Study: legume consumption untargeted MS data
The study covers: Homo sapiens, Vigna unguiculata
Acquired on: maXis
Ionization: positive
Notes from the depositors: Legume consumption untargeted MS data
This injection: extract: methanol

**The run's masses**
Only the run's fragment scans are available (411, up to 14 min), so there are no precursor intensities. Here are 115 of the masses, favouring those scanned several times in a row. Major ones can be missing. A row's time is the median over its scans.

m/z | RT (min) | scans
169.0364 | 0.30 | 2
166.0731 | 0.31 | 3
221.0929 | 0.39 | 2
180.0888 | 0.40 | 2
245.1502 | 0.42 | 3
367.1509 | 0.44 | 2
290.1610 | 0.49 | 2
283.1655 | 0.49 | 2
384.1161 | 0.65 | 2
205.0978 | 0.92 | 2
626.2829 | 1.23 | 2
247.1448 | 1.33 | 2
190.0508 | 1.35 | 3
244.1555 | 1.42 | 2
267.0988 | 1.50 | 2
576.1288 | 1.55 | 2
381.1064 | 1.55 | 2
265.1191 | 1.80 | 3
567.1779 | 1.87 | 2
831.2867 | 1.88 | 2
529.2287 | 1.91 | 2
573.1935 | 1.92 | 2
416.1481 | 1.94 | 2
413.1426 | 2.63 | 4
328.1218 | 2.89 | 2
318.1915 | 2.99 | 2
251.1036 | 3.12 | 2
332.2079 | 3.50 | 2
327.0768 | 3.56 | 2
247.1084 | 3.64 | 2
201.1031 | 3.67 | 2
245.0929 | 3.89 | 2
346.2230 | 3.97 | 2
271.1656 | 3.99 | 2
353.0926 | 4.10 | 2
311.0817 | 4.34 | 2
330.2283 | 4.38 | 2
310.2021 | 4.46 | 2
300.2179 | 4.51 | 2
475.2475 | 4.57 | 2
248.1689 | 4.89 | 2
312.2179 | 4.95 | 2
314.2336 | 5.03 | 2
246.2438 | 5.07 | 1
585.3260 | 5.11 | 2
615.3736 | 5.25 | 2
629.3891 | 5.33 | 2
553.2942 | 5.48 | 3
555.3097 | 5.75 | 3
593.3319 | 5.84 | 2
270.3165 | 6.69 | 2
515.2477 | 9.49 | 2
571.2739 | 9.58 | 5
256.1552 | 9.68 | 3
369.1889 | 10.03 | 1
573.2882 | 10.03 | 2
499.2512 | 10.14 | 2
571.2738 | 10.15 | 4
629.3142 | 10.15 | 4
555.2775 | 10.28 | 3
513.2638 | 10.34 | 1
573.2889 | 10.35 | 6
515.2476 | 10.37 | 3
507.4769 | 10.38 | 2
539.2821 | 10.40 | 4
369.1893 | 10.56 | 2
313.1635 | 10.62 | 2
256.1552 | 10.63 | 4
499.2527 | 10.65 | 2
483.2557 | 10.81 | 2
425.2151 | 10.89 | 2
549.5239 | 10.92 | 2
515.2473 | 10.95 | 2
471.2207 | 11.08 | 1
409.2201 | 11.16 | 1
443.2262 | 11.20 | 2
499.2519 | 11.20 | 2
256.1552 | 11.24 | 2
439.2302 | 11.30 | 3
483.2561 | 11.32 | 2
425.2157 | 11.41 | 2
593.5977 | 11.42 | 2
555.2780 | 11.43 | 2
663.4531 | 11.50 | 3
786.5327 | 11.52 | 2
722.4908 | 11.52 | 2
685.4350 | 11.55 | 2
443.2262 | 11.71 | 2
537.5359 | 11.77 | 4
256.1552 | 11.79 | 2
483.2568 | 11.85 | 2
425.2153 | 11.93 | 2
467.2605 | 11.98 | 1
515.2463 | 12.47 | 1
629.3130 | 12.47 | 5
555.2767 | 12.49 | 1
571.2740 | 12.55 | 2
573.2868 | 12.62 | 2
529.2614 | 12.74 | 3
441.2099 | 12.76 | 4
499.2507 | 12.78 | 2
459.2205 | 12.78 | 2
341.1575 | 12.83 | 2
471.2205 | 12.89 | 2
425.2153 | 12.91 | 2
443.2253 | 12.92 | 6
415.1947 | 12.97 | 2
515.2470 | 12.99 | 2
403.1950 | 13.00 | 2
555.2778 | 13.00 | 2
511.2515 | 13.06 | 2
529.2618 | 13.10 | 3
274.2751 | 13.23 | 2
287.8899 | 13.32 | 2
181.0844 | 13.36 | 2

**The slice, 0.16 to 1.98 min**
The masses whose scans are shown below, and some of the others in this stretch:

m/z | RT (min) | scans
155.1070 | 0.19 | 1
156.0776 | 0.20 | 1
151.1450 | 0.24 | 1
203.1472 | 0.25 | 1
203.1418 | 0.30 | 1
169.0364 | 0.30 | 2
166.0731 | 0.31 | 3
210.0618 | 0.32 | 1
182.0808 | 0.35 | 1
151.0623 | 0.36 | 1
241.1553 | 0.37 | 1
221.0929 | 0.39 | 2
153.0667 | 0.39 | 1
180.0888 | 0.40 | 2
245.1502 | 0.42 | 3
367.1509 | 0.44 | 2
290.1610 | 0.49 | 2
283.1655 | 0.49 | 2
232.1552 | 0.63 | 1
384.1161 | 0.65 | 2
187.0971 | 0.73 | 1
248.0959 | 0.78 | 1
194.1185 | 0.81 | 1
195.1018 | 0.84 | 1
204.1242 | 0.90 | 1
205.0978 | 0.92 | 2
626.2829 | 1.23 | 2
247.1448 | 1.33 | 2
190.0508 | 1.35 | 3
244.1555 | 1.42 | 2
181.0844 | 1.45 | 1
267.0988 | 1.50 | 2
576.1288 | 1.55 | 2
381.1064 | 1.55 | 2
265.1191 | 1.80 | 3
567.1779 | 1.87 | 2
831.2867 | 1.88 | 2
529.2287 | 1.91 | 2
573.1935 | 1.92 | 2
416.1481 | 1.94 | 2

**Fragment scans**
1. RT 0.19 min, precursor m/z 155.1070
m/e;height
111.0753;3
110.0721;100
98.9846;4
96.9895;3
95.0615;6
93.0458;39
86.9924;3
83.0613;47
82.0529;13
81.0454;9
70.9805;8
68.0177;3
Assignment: Low-mass fragments fit 95.0615 C5H7N2+, 83.0613 C4H7N2+, 81.0454 C4H5N2+.

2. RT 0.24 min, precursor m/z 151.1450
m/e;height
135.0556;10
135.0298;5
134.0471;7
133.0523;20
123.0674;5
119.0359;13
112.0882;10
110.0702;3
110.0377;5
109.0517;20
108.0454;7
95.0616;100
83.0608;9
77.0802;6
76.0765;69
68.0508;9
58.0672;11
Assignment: Ion formula C6H19N2O2+; adduct and structure open. A better scan would help confirm this. Some main peaks are unassigned, so the spectrum may be mixed.

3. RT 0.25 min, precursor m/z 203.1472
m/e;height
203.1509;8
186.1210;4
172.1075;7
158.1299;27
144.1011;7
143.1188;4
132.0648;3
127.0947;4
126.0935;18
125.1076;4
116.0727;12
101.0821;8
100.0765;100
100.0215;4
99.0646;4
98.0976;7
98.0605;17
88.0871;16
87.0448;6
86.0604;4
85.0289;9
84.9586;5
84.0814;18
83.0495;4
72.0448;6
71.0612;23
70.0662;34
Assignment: Unknown.

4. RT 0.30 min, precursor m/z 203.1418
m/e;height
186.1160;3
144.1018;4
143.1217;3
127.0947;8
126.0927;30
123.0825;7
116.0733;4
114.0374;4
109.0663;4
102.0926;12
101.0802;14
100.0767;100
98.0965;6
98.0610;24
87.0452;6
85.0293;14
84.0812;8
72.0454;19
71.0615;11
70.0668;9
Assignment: Low-mass fragments fit 126.0927 C7H12NO+, 102.0926 C5H12NO+, 100.0767 C5H10NO+, 98.0610 C5H8NO+, 87.0452 C4H7O2+, 85.0293 C4H5O2+, 72.0454 C3H6NO+, 71.0615 C3H7N2+.

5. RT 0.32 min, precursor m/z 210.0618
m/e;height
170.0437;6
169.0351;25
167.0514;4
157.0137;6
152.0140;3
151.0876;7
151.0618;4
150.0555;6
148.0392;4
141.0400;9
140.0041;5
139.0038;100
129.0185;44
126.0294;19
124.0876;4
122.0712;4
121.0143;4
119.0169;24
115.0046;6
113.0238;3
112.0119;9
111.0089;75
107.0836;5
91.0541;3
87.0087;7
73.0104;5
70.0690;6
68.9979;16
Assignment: [M+NH4]+ of C6H8O7, probably Citric acid, O=C(O)CC(O)(CC(=O)O)C(=O)O. Estimated probability 0.75. Class: Carboxylic acids and derivatives.
Candidates for C6H8O7 [M+NH4]+, with the chance of each: 75% Citric acid, O=C(O)CC(O)(CC(=O)O)C(=O)O; 25% other
Fragment ions: 169.0351 = C4H9O7+; 157.0137 = C6H5O5+; 151.0618 = C5H11O5+; 141.0400 = C3H9O6+; 129.0185 = C5H5O4+; 121.0143 = C3H5O5+; 111.0089 = C5H3O3+; 87.0087 = C3H3O3+; 68.9979 = C3HO2+

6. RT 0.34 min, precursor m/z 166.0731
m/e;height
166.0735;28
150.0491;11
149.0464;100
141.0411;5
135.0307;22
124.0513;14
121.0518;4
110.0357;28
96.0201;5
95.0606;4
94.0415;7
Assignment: [M+H]+ of C6H7N5O; a weak lead is 1-Methylguanine, Cn1c(N)nc2nc[nH]c2c1=O or something close to it. Estimated probability 0.62. Class: Imidazopyrimidines.
Candidates for C6H7N5O [M+H]+, with the chance of each: 27% 1-Methylguanine, Cn1c(N)nc2nc[nH]c2c1=O; 12% O6-MeG, COc1nc(N)nc2nc[nH]c12; 12% Cn1c(=O)[nH]c2[nH]cnc2c1=N; 49% other
Fragment ions: 166.0735 = C6H8N5O+ precursor; 149.0464 = C6H5N4O+; 135.0307 = C5H3N4O+; 124.0513 = C5H6N3O+; 121.0518 = C5H5N4+; 110.0357 = C4H4N3O+; 96.0201 = C3H2N3O+

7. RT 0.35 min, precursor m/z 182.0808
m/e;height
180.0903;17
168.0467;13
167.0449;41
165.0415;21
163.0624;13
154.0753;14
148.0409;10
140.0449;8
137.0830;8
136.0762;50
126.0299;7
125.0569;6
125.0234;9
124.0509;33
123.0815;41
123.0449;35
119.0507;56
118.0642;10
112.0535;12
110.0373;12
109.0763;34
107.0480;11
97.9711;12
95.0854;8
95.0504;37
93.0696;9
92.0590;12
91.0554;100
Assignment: [M+H]+ of C9H11NO3, probably Tyrosine, NC(Cc1ccc(O)cc1)C(=O)O. Estimated probability 0.84. Class: Carboxylic acids and derivatives. A better scan would help confirm this.
Candidates for C9H11NO3 [M+H]+, with the chance of each: 84% Tyrosine, NC(Cc1ccc(O)cc1)C(=O)O; 16% other
Fragment ions: 148.0409 = C8H6NO2+; 136.0762 = C8H10NO+ tyrosine immonium; 125.0234 = C6H5O3+; 119.0507 = C8H7O+; 110.0373 = C6H6O2+•; 95.0854 = C7H11+; 95.0504 = C6H7O+ (*c1ccc(O)cc1); 93.0696 = C7H9+; 91.0554 = C7H7+ benzyl/tropylium

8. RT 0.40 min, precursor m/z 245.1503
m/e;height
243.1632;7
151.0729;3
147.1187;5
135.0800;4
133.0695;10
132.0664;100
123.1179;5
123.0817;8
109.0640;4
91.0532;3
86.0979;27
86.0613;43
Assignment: C11H21N2O4+; most likely C11H20N2O4 as [M+H]+. No structure assigned. A better scan would help confirm this. Estimated probability 0.75.
Candidates for C11H20N2O4 [M+H]+, with the chance of each: 31% isoleucyl-hydroxyproline, CCC(C)C(N)C(=O)N1CC(O)CC1C(=O)O; 25% CC(C)CC(N)C(=O)N1CC(O)CC1C(=O)O; 44% other
Fragment ions: 132.0664 = C5H10NO3+; 123.1179 = C9H15+; 86.0979 = C5H12N+; 86.0613 = C4H8NO+

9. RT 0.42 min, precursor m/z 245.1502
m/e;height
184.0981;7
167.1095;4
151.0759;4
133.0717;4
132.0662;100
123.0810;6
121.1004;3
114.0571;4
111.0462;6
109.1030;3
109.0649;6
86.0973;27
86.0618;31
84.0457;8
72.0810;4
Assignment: [M+H]+ of C11H20N2O4; a weak lead is CC(C)CC(N)C(=O)N1CC(O)CC1C(=O)O or something close to it. Estimated probability 0.67.
Fragment ions: 184.0981 = C9H14NO3+; 132.0662 = C5H10NO3+; 109.0649 = C7H9O+; 86.0973 = C5H12N+; 84.0457 = C4H6NO+; 72.0810 = C4H10N+

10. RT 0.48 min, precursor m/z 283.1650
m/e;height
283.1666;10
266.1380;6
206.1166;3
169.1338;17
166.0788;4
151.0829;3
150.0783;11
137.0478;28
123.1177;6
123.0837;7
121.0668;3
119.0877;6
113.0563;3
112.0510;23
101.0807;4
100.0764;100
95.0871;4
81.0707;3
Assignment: Ranked ion formulas (unconfirmed): C14H23N2O4+, score 0.64. The first would be C14H22N2O4 as [M+H]+. Assuming C14H23N2O4+: assigned ions: 169.1338 C9H17N2O+, 123.1177 C9H15+, 100.0764 C5H10NO+, 95.0871 C7H11+.

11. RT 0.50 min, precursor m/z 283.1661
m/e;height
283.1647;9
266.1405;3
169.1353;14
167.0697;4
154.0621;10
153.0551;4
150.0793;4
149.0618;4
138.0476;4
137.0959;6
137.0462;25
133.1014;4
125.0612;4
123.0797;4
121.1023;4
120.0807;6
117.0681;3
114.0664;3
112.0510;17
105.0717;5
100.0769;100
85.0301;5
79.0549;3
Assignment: Ranked ion formulas (unconfirmed): C14H23N2O4+, score 0.67. The first would be C14H22N2O4 as [M+H]+. Assuming C14H23N2O4+: fragment formulas: 169.1353 C9H17N2O+, 153.0551 C8H9O3+, 137.0959 C9H13O+, 120.0807 C8H10N+, 100.0769 C5H10NO+.

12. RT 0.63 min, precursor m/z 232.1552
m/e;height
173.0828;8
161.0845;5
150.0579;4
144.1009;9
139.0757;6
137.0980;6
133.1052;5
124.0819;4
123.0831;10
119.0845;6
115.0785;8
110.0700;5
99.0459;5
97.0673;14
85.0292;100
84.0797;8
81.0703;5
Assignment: Ion formula C11H22NO4+; adduct and structure open. A better scan would help confirm this. Estimated probability 0.98.
Fragment ions: 173.0828 = C8H13O4+; 139.0757 = C8H11O2+; 85.0292 = C4H5O2+; 81.0703 = C6H9+

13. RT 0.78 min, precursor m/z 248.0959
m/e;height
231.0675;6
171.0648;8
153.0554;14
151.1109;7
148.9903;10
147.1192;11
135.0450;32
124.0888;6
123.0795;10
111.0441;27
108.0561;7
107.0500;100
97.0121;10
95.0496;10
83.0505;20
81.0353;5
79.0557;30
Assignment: Ranked ion formulas (unconfirmed): C10H18NO4S+, score 0.42. Low-mass fragments fit 95.0496 C6H7O+.

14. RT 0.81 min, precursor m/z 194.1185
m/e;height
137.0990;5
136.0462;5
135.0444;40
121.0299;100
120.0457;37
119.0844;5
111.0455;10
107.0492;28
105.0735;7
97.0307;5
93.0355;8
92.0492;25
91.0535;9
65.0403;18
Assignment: Best ion formula, uncertain: C11H16NO2+. The call may need more than this one scan. Estimated probability 0.73.
Fragment ions: 135.0444 = C8H7O2+; 121.0299 = C7H5O2+; 120.0457 = C7H6NO+; 111.0455 = C6H7O2+; 107.0492 = C7H7O+; 92.0492 = C6H6N+

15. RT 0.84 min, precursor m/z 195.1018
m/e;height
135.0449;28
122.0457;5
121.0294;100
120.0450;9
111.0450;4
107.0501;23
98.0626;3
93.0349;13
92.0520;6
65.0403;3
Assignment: C11H15O3+; most likely C11H14O3 as [M+H]+. No structure assigned. Estimated probability 0.78.
Candidates for C11H14O3 [M+H]+, with the chance of each: 14% Isobutyl salicylate, CC(C)COC(=O)c1ccccc1O; 5% Butyl salicylate, CCCCOC(=O)c1ccccc1O; 81% other
Fragment ions: 135.0449 = C8H7O2+; 121.0294 = C7H5O2+; 107.0501 = C7H7O+; 93.0349 = C6H5O+

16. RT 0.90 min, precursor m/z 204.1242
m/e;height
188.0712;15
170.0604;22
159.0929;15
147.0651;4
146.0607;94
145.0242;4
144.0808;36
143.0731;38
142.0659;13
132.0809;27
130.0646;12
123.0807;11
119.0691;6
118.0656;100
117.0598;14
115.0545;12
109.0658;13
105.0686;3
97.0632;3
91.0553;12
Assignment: Best ion formula, uncertain: C9H18NO4+. The call may need more than this one scan. Some main peaks are unassigned, so the spectrum may be mixed.

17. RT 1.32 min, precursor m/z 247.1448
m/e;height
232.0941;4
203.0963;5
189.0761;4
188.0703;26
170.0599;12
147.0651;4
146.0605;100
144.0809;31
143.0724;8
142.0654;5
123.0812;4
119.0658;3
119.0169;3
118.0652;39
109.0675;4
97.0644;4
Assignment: Best ion formula, uncertain: C14H19N2O2+. The call may need more than this one scan. Estimated probability 0.80.
Fragment ions: 146.0605 = C9H8NO+; 144.0809 = C10H10N+; 142.0654 = C10H8N+; 118.0652 = C8H8N+

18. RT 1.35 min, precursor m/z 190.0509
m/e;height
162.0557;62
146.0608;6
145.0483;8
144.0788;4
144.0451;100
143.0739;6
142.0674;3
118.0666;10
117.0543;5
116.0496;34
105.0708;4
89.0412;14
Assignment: [M+H]+ of C10H7NO3, probably Kynurenic acid, O=C(O)c1cc(=O)c2ccccc2[nH]1. Estimated probability 0.75.
Candidates for C10H7NO3 [M+H]+, with the chance of each: 75% Kynurenic acid, O=C(O)c1cc(=O)c2ccccc2[nH]1; 5% 8-hydroxy-2-quinolinecarboxylic acid, O=C(O)c1ccc2cccc(O)c2n1; 20% other
Fragment ions: 162.0557 = C9H8NO2+; 146.0608 = C9H8NO+; 144.0451 = C9H6NO+; 118.0666 = C8H8N+; 116.0496 = C8H6N+

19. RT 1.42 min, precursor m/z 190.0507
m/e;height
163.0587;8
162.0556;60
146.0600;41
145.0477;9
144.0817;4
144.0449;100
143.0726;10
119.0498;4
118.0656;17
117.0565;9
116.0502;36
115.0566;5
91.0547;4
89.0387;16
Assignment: Best ion formula, uncertain: C10H8NO3+. The call may need more than this one scan. Estimated probability 0.82.
Fragment ions: 162.0556 = C9H8NO2+; 146.0600 = C9H8NO+; 144.0449 = C9H6NO+; 118.0656 = C8H8N+; 116.0502 = C8H6N+; 89.0387 = C7H5+

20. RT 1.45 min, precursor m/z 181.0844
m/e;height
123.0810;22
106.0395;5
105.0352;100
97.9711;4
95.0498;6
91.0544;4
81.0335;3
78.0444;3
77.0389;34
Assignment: Low-mass fragments fit 77.0389 C6H5+.

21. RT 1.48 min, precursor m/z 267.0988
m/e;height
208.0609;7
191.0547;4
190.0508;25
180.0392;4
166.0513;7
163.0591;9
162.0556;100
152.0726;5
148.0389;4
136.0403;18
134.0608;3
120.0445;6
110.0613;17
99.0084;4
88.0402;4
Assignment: [M+H]+ of C12H14N2O5; a weak lead is 2-acetamido-4-(2-amino-3-hydroxyphenyl)-4-oxobutanoic acid, CC(=O)NC(CC(=O)c1cccc(O)c1N)C(=O)O or something close to it. Estimated probability 0.60. Class: Carboxylic acids and derivatives.
Candidates for C12H14N2O5 [M+H]+, with the chance of each: 44% 2-acetamido-4-(2-amino-3-hydroxyphenyl)-4-oxobutanoic acid, CC(=O)NC(CC(=O)c1cccc(O)c1N)C(=O)O; 4% CC(=O)NC(CC(=O)c1cc(O)ccc1N)C(=O)O (in silico); 52% other
Fragment ions: 208.0609 = C10H10NO4+; 190.0508 = C10H8NO3+; 166.0513 = C8H8NO3+; 162.0556 = C9H8NO2+; 136.0403 = C7H6NO2+; 120.0445 = C7H6NO+; 110.0613 = C6H8NO+

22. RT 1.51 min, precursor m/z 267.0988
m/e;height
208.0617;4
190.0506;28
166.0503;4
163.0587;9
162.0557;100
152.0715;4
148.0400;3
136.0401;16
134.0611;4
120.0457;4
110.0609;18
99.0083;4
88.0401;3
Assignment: [M+H]+ of C12H14N2O5; a weak lead is 2-acetamido-4-(2-amino-3-hydroxyphenyl)-4-oxobutanoic acid, CC(=O)NC(CC(=O)c1cccc(O)c1N)C(=O)O or something close to it. Estimated probability 0.60. Class: Carboxylic acids and derivatives.
Candidates for C12H14N2O5 [M+H]+, with the chance of each: 44% 2-acetamido-4-(2-amino-3-hydroxyphenyl)-4-oxobutanoic acid, CC(=O)NC(CC(=O)c1cccc(O)c1N)C(=O)O; 4% CC(=O)NC(CC(=O)c1cc(O)ccc1N)C(=O)O (in silico); 52% other
Fragment ions: 208.0617 = C10H10NO4+; 190.0506 = C10H8NO3+; 166.0503 = C8H8NO3+; 162.0557 = C9H8NO2+; 136.0401 = C7H6NO2+; 134.0611 = C8H8NO+; 120.0457 = C7H6NO+; 110.0609 = C6H8NO+; 99.0083 = C4H3O3+

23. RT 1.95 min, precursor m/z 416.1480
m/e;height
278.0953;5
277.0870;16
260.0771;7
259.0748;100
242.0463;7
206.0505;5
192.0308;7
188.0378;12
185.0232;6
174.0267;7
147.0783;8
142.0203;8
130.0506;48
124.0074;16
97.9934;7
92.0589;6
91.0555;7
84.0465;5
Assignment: Ranked ion formulas (unconfirmed): C15H27N3NaO7S+, score 0.23. Low-mass fragments fit 130.0506 C5H8NO3+, 91.0555 C7H7+.

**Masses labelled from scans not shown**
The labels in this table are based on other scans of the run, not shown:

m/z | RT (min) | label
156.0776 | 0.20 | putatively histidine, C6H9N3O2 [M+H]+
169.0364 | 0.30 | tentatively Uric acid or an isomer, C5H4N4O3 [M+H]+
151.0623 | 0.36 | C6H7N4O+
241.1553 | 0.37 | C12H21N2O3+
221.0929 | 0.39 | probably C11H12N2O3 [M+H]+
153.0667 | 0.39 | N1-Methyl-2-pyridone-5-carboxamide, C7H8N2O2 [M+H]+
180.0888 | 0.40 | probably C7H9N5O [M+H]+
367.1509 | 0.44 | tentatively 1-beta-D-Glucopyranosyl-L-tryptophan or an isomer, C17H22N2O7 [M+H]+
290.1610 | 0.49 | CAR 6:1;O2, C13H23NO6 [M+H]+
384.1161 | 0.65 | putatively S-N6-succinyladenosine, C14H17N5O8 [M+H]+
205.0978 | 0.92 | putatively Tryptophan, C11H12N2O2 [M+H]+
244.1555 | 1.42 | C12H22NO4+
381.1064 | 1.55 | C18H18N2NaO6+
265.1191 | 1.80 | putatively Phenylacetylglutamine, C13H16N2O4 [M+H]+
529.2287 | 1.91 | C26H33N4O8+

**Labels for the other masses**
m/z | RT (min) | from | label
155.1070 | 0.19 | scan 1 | not assigned
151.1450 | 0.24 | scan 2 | probably C6H19N2O2+ (the spectrum may be mixed)
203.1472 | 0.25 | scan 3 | not assigned
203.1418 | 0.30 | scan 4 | not assigned
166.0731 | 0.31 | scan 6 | tentatively 1-Methylguanine or an isomer, C6H7N5O [M+H]+
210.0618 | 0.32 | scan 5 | likely Citric acid, C6H8O7 [M+NH4]+
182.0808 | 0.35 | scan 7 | likely Tyrosine, C9H11NO3 [M+H]+
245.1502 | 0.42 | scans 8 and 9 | tentatively CC(C)CC(N)C(=O)N1CC(O)CC1C(=O)O or an isomer, C11H20N2O4 [M+H]+
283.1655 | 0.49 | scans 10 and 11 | not assigned
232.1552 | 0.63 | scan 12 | probably C11H22NO4+
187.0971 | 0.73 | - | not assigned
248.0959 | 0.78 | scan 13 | not assigned
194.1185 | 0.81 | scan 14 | tentatively C11H16NO2+
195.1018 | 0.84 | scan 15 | probably C11H14O3 [M+H]+
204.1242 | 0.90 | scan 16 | tentatively C9H18NO4+ (the spectrum may be mixed)
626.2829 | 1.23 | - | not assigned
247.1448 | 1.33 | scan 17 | tentatively C14H19N2O2+
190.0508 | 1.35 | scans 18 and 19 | likely Kynurenic acid, C10H7NO3 [M+H]+
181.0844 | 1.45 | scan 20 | not assigned
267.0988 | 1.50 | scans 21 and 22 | tentatively 2-acetamido-4-(2-amino-3-hydroxyphenyl)-4-oxobutanoic acid or an isomer, C12H14N2O5 [M+H]+
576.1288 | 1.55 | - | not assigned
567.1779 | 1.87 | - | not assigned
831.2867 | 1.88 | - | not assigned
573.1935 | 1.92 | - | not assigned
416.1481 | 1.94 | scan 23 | not assigned